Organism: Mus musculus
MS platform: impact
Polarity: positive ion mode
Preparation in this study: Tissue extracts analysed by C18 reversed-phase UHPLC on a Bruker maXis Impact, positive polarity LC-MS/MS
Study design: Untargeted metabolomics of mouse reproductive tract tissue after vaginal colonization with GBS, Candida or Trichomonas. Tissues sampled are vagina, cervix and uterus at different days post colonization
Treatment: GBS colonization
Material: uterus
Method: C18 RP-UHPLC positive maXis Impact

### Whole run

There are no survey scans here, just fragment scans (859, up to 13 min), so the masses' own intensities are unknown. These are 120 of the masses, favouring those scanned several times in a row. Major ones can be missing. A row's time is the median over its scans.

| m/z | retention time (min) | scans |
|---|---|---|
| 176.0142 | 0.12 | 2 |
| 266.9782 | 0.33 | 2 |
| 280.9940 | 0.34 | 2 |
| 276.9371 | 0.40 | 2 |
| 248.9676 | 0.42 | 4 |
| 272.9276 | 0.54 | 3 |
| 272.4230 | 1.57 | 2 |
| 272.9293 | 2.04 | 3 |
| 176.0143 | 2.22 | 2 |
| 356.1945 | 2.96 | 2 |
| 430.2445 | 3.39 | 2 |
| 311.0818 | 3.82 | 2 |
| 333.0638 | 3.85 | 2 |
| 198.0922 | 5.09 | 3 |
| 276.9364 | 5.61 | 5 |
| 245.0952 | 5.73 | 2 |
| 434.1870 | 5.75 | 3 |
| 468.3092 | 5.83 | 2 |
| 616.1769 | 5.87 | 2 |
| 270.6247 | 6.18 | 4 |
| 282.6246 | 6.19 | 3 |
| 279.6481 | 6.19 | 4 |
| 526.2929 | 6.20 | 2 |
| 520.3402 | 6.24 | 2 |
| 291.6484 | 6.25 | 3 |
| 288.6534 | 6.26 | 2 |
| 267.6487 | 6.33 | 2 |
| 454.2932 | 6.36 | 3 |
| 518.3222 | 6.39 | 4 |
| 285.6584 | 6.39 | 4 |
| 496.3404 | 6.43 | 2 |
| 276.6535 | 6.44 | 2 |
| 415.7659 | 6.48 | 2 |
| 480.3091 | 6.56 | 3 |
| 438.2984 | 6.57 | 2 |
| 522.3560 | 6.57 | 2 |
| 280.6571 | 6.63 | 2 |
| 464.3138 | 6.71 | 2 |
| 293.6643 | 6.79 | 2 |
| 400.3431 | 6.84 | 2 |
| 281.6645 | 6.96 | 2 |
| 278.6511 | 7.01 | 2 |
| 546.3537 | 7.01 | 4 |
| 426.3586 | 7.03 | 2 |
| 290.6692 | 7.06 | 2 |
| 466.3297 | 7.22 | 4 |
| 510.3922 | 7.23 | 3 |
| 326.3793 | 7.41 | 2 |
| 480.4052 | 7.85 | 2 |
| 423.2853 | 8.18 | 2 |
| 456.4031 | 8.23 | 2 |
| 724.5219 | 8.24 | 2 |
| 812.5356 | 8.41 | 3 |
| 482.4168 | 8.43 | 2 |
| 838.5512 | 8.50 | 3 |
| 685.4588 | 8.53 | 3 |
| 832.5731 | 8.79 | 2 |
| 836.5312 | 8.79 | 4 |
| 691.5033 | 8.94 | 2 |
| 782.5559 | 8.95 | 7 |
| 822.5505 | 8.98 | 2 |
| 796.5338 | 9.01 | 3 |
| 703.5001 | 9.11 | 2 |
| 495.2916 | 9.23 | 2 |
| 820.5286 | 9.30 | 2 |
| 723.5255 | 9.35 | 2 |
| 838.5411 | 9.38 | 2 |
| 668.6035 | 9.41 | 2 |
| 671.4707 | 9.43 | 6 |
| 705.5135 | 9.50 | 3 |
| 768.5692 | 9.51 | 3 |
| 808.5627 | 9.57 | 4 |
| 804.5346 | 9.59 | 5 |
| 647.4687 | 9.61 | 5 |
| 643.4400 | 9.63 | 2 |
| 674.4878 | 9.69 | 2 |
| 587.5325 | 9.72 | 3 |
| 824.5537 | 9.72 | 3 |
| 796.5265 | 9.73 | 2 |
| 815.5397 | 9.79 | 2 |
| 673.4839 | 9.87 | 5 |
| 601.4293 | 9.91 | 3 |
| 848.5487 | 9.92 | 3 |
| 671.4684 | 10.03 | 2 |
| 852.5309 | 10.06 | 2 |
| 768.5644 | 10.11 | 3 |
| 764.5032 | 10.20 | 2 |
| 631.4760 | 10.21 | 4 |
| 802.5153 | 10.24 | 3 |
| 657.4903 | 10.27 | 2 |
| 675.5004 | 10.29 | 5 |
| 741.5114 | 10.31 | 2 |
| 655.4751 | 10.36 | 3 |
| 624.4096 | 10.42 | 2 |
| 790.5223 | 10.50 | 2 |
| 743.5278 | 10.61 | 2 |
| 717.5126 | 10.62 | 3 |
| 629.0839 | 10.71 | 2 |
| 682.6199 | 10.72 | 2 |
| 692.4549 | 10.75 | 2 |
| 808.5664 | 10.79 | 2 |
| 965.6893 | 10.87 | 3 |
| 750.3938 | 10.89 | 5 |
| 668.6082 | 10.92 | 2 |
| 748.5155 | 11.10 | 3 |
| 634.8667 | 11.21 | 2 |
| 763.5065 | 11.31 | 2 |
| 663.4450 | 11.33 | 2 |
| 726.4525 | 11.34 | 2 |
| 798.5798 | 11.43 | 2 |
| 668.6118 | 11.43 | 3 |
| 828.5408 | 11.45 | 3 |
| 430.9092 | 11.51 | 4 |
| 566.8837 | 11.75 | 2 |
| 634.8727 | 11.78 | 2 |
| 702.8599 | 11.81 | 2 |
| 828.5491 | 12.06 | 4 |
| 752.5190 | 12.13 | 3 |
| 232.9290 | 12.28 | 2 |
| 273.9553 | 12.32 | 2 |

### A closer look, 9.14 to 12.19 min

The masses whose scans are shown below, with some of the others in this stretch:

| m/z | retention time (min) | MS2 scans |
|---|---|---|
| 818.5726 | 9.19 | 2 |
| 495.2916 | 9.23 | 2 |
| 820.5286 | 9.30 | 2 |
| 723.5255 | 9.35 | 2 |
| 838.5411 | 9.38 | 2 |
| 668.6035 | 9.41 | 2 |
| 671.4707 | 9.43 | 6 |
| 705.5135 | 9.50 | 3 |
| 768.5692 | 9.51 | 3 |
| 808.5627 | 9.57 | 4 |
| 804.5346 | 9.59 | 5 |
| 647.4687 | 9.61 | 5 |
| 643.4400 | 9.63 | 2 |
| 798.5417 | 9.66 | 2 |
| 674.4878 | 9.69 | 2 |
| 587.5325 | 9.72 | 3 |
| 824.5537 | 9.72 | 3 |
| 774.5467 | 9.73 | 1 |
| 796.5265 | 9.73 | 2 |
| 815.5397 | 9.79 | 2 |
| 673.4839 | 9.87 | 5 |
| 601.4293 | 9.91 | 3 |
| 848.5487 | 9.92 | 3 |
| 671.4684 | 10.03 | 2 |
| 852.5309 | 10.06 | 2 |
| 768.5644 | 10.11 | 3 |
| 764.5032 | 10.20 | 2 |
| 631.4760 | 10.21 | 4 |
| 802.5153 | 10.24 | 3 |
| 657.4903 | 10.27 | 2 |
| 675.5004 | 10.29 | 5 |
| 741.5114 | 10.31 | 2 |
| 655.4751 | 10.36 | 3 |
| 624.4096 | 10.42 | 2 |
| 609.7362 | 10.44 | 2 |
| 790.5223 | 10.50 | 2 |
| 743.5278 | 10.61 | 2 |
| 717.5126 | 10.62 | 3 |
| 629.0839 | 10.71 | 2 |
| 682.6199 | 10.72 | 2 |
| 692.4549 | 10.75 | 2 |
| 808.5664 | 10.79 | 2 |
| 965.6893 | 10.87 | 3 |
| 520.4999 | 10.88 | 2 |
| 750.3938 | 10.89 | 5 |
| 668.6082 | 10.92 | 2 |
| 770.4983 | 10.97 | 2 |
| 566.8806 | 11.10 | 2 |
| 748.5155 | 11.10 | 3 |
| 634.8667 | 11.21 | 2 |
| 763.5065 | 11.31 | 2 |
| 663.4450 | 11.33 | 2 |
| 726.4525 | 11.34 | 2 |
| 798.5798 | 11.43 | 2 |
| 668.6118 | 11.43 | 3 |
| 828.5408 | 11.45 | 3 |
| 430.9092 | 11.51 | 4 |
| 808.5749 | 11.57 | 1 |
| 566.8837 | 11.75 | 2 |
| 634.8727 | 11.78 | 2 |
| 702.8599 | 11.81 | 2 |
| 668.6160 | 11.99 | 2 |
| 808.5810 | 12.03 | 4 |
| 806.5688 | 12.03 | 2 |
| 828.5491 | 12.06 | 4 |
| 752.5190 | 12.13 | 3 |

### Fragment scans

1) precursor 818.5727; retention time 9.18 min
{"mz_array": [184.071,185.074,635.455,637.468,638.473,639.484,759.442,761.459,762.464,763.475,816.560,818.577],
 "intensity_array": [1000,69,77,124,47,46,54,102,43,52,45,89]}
Best ion formula, uncertain: C47H81NO8P+. A better scan would help confirm this.

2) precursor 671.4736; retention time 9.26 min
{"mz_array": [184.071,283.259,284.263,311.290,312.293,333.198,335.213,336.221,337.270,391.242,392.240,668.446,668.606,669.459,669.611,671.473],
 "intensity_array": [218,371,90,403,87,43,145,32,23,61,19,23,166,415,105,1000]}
Best ion formula, uncertain: C34H69N2NaO7P+. This ion alone may not settle the call.

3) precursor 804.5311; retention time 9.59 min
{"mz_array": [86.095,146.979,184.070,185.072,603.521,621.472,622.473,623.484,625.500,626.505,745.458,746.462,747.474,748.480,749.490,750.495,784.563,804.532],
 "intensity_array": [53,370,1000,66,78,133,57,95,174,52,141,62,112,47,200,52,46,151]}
Best ion formula, uncertain: C44H80KNO7P+. This ion alone may not settle the call.

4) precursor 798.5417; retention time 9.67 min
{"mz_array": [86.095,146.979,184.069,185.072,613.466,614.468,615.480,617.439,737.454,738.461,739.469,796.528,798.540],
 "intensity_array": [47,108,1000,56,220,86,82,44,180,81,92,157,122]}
Best ion formula, uncertain: C42H82KNO8P+. This ion alone may not settle the call.

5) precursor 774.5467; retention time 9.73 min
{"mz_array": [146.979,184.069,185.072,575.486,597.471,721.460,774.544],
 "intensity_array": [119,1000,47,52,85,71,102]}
Best ion formula, uncertain: C45H77NO7P+. A better scan would help confirm this.

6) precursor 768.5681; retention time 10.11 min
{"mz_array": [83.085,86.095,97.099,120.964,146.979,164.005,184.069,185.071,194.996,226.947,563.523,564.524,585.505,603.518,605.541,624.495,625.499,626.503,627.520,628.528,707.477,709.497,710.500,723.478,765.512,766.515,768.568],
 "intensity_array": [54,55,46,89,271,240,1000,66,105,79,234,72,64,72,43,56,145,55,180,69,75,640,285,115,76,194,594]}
Mass differences fit C3H9N to 709.497. No formula scored well. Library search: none.

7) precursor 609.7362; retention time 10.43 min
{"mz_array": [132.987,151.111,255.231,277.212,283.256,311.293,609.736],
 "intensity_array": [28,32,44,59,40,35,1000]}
Reads as inorganic or metal-containing ion. A better scan would help confirm this.

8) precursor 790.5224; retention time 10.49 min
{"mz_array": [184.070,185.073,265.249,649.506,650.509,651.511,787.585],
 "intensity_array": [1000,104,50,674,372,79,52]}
Best ion formula, uncertain: C41H77NO11P+.

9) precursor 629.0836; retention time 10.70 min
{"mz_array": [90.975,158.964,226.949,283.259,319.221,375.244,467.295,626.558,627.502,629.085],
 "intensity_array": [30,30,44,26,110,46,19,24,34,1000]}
Reads as inorganic or metal-containing ion. A better scan would help confirm this.

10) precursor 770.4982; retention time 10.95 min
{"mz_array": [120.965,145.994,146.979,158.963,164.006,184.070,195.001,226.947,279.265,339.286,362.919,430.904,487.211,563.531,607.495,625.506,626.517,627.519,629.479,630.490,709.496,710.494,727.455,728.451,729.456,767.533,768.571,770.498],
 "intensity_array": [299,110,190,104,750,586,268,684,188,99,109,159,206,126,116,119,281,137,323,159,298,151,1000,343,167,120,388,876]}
Mass differences fit C3H6 to 728.451, C2H8NO4P to 629.479. No formula scored well. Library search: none.

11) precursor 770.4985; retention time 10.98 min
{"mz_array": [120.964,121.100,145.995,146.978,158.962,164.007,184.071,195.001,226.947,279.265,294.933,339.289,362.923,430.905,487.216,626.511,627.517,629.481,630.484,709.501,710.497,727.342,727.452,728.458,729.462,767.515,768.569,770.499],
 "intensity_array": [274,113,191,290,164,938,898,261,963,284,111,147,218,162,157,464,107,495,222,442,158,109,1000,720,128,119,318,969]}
Mass differences fit C2H8NO4P to 629.481. No formula scored well. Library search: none.

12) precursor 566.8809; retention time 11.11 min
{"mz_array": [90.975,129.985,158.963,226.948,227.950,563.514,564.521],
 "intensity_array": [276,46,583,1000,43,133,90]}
Reads as inorganic or metal-containing ion.

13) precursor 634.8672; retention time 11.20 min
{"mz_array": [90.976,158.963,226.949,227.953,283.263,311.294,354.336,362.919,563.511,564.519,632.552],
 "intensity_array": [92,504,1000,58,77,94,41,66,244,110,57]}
Reads as inorganic or metal-containing ion.

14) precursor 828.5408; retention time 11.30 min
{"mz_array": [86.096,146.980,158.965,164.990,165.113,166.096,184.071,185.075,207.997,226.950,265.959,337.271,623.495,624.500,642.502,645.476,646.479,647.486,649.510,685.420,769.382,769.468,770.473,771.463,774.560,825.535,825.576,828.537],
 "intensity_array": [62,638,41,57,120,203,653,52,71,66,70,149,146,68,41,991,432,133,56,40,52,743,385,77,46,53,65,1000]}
Mass differences fit C3H9N to 769.468. No formula scored well. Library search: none.

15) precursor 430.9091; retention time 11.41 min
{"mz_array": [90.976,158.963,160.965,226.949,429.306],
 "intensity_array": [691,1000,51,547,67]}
Reads as inorganic or metal-containing ion.

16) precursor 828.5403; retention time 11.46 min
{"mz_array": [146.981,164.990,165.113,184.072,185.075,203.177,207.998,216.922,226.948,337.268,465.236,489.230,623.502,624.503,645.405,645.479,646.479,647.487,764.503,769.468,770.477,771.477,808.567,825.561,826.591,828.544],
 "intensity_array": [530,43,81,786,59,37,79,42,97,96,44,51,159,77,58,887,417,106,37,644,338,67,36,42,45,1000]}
Mass differences fit C3H9N to 769.468. No formula scored well. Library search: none.

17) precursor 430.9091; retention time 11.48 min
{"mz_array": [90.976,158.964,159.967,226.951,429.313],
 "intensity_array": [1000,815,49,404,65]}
Reads as inorganic or metal-containing ion.

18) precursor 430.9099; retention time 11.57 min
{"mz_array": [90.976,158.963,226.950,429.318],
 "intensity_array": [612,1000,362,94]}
Reads as salt cluster ion.

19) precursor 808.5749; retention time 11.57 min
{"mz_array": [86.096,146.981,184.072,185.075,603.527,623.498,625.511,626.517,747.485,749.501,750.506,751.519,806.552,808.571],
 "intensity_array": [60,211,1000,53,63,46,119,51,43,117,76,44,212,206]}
Mass differences fit C3H9N to 749.501. No formula scored well. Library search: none.

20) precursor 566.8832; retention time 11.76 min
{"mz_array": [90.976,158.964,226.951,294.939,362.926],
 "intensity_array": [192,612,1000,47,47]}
Reads as inorganic or metal-containing ion.

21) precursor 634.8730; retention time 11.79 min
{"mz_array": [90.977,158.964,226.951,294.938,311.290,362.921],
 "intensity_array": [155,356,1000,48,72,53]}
Reads as salt cluster ion.

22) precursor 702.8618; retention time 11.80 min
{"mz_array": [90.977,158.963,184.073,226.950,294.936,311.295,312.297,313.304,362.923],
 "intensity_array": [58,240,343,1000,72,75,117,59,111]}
Reads as salt cluster ion. A better scan would help confirm this.

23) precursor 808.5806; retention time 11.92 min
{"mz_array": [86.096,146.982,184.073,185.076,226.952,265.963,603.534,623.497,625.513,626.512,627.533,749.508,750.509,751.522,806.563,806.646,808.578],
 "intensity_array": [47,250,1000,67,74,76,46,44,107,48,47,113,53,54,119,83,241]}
Mass differences fit C3H9N to 749.508. No formula scored well. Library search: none. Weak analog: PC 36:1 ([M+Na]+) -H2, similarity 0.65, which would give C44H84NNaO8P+.

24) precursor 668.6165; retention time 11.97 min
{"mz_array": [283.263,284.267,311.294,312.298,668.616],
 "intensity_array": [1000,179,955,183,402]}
The ion is C41H82NO5+.

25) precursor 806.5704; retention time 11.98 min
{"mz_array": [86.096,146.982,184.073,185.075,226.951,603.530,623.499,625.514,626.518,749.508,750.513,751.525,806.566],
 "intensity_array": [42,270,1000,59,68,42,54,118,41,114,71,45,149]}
Ion C46H81NO8P+, likely [M+H]+ of C46H80NO8P; structure open. A better scan would help confirm this.

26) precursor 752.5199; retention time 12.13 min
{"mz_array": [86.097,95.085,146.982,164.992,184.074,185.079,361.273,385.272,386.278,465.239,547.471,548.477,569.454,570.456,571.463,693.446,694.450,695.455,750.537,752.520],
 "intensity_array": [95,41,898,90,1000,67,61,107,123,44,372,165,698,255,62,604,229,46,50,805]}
Best ion formula, uncertain: C40H76NNaO8P+. A better scan would help confirm this.
Fragment ions:
752.520: C40H76NNaO8P+ precursor
693.446: C37H67NaO8P+ loss of C3H9N
547.471: C33H64NaO4+
465.239: C23H39NaO6P+
361.273: C21H38NaO3+
164.992: C2H7NaO5P+
146.982: C2H5NaO4P+
95.085: C7H11+
86.097: C5H12N+

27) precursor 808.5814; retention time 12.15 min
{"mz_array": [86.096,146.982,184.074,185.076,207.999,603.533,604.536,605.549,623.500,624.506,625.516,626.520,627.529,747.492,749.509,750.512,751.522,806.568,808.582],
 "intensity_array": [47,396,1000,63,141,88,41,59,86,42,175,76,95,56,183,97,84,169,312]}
Best ion formula, uncertain: C44H84NNaO8P+. Class: Glycerophospholipids. A better scan would help confirm this.
Fragment ions:
808.582: C44H84NNaO8P+ precursor
749.509: C41H75NaO8P+ loss of C3H9N
605.549: C37H74NaO4+
603.533: C37H72NaO4+
207.999: C3H8NNaO6P+
146.982: C2H5NaO4P+
86.096: C5H12N+

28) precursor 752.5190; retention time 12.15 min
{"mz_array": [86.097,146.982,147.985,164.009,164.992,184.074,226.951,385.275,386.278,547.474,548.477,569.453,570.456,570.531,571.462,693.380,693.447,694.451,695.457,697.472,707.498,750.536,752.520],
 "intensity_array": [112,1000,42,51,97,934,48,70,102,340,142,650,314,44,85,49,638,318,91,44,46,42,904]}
Mass differences fit C3H9N to 693.447. No formula scored well. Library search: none.

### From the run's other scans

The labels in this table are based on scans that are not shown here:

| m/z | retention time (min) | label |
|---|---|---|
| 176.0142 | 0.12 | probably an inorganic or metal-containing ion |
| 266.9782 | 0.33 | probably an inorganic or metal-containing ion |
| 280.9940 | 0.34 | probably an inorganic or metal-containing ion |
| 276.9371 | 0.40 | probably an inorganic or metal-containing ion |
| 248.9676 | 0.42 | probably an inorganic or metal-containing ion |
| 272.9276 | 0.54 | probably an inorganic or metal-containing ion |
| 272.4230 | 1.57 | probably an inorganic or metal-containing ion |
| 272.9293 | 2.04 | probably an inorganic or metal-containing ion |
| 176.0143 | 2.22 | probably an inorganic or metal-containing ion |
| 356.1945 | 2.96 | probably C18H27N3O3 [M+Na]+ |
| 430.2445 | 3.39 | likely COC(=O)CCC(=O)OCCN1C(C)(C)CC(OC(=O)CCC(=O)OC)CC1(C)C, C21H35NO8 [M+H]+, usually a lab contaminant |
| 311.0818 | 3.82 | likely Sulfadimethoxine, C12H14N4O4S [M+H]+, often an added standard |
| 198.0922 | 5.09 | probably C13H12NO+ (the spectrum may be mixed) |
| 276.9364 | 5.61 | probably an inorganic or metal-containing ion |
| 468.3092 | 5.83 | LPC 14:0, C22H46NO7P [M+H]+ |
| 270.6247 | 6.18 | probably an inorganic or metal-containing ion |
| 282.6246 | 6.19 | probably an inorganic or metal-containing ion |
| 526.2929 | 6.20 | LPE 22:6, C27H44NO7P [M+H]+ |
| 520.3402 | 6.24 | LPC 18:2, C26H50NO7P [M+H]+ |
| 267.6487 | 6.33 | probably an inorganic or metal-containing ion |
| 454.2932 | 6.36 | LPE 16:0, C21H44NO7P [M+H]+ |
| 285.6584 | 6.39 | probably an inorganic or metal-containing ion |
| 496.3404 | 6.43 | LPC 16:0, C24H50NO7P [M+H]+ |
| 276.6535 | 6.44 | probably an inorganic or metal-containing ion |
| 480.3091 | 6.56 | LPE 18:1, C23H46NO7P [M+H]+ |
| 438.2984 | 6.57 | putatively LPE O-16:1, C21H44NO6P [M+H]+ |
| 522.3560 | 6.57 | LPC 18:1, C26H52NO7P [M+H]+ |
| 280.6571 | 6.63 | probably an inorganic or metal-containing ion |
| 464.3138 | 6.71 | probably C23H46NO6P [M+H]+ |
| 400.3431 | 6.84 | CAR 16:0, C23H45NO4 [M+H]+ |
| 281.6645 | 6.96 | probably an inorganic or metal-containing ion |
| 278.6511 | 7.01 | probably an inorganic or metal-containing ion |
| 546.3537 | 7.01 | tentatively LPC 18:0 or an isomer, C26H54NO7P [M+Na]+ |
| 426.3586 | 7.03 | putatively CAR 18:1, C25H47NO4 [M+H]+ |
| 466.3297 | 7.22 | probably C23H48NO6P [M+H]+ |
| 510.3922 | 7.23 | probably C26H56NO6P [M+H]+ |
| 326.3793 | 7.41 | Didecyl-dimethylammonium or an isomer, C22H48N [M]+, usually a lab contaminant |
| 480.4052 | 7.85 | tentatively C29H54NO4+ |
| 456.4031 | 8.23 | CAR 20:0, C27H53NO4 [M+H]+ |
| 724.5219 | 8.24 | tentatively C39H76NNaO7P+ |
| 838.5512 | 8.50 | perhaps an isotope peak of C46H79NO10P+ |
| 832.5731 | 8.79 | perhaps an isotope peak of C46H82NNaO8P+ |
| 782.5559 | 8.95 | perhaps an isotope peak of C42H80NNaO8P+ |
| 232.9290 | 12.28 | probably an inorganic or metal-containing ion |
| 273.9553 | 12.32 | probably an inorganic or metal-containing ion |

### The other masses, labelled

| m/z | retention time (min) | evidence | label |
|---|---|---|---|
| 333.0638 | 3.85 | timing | probably [M+Na]+ of the molecule that gives 311.0818 (likely Sulfadimethoxine), often an added standard |
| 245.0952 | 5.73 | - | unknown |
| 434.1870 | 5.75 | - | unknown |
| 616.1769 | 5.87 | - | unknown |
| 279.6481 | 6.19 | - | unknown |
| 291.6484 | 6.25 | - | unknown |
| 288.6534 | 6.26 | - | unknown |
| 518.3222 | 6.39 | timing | probably [M+Na]+ of the molecule that gives 496.3404 (LPC 16:0) |
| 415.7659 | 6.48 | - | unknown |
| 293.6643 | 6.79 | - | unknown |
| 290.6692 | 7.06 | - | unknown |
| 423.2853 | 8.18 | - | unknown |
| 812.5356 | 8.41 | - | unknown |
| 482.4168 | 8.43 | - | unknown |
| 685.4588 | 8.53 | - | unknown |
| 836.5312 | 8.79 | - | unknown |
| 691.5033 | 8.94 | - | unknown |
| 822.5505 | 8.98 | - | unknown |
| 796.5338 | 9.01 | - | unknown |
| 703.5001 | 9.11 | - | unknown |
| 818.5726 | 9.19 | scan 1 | tentatively C47H81NO8P+ |
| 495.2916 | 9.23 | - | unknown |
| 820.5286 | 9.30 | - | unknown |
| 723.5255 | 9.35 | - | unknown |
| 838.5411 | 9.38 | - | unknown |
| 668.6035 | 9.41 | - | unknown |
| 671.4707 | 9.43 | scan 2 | tentatively C34H69N2NaO7P+ |
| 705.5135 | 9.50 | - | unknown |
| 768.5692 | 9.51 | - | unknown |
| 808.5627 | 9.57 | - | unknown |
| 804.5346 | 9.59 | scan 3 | tentatively C44H80KNO7P+ |
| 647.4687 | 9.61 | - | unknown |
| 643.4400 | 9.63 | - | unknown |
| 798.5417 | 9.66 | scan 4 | tentatively C42H82KNO8P+ |
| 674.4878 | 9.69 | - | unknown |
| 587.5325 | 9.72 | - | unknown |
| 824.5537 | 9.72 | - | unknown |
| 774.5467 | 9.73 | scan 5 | tentatively C45H77NO7P+ |
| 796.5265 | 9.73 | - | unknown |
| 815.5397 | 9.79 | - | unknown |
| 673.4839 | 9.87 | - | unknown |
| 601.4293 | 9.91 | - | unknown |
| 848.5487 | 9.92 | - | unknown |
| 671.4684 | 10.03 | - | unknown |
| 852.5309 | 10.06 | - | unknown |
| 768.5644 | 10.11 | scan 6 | unknown |
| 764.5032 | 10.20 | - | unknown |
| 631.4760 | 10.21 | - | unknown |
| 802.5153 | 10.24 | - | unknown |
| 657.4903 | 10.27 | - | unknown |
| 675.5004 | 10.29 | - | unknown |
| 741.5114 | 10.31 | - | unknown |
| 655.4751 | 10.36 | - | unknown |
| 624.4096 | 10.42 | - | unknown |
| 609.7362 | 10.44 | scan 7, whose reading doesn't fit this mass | unknown |
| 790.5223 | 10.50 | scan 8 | tentatively C41H77NO11P+ |
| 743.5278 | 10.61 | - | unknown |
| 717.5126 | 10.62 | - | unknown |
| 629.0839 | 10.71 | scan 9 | probably an inorganic or metal-containing ion |
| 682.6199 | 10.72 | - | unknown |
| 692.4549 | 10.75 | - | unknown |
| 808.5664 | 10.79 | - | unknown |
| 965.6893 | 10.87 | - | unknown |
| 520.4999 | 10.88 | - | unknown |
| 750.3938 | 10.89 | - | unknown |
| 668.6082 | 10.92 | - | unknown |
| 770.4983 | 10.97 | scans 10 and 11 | unknown |
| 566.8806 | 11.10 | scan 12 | probably an inorganic or metal-containing ion |
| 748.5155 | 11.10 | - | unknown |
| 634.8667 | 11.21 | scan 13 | probably an inorganic or metal-containing ion |
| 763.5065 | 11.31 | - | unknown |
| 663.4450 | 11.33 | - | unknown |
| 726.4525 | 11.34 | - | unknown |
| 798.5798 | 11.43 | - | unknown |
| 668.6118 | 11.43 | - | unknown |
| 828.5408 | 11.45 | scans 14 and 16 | unknown |
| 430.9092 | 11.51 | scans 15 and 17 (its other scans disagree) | probably an inorganic or metal-containing ion |
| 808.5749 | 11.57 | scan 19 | unknown |
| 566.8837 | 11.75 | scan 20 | probably an inorganic or metal-containing ion |
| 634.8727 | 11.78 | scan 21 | probably a salt cluster ion |
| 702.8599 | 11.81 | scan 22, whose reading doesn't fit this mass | unknown |
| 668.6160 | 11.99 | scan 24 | probably C41H82NO5+ |
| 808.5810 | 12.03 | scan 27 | tentatively C44H84NNaO8P+ |
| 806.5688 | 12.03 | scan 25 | probably C46H80NO8P [M+H]+ |
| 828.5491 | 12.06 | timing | probably [M+Na]+ of the molecule that gives 806.5688 (C46H80NO8P) |
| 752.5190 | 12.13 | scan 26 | tentatively C40H76NNaO8P+ |

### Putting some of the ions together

- At 3.82 min, 2 masses probably come from one molecule, likely Sulfadimethoxine (C12H14N4O4S), often an added standard: 311.0818 [M+H]+ and 333.0638 [M+Na]+.
- At 6.43 min, 2 masses probably come from one molecule, LPC 16:0 (C24H50NO7P): 496.3404 [M+H]+ and 518.3222 [M+Na]+.
- At 12.03 min, 2 masses probably come from one molecule, C46H80NO8P: 806.5688 [M+H]+ and 828.5491 [M+Na]+.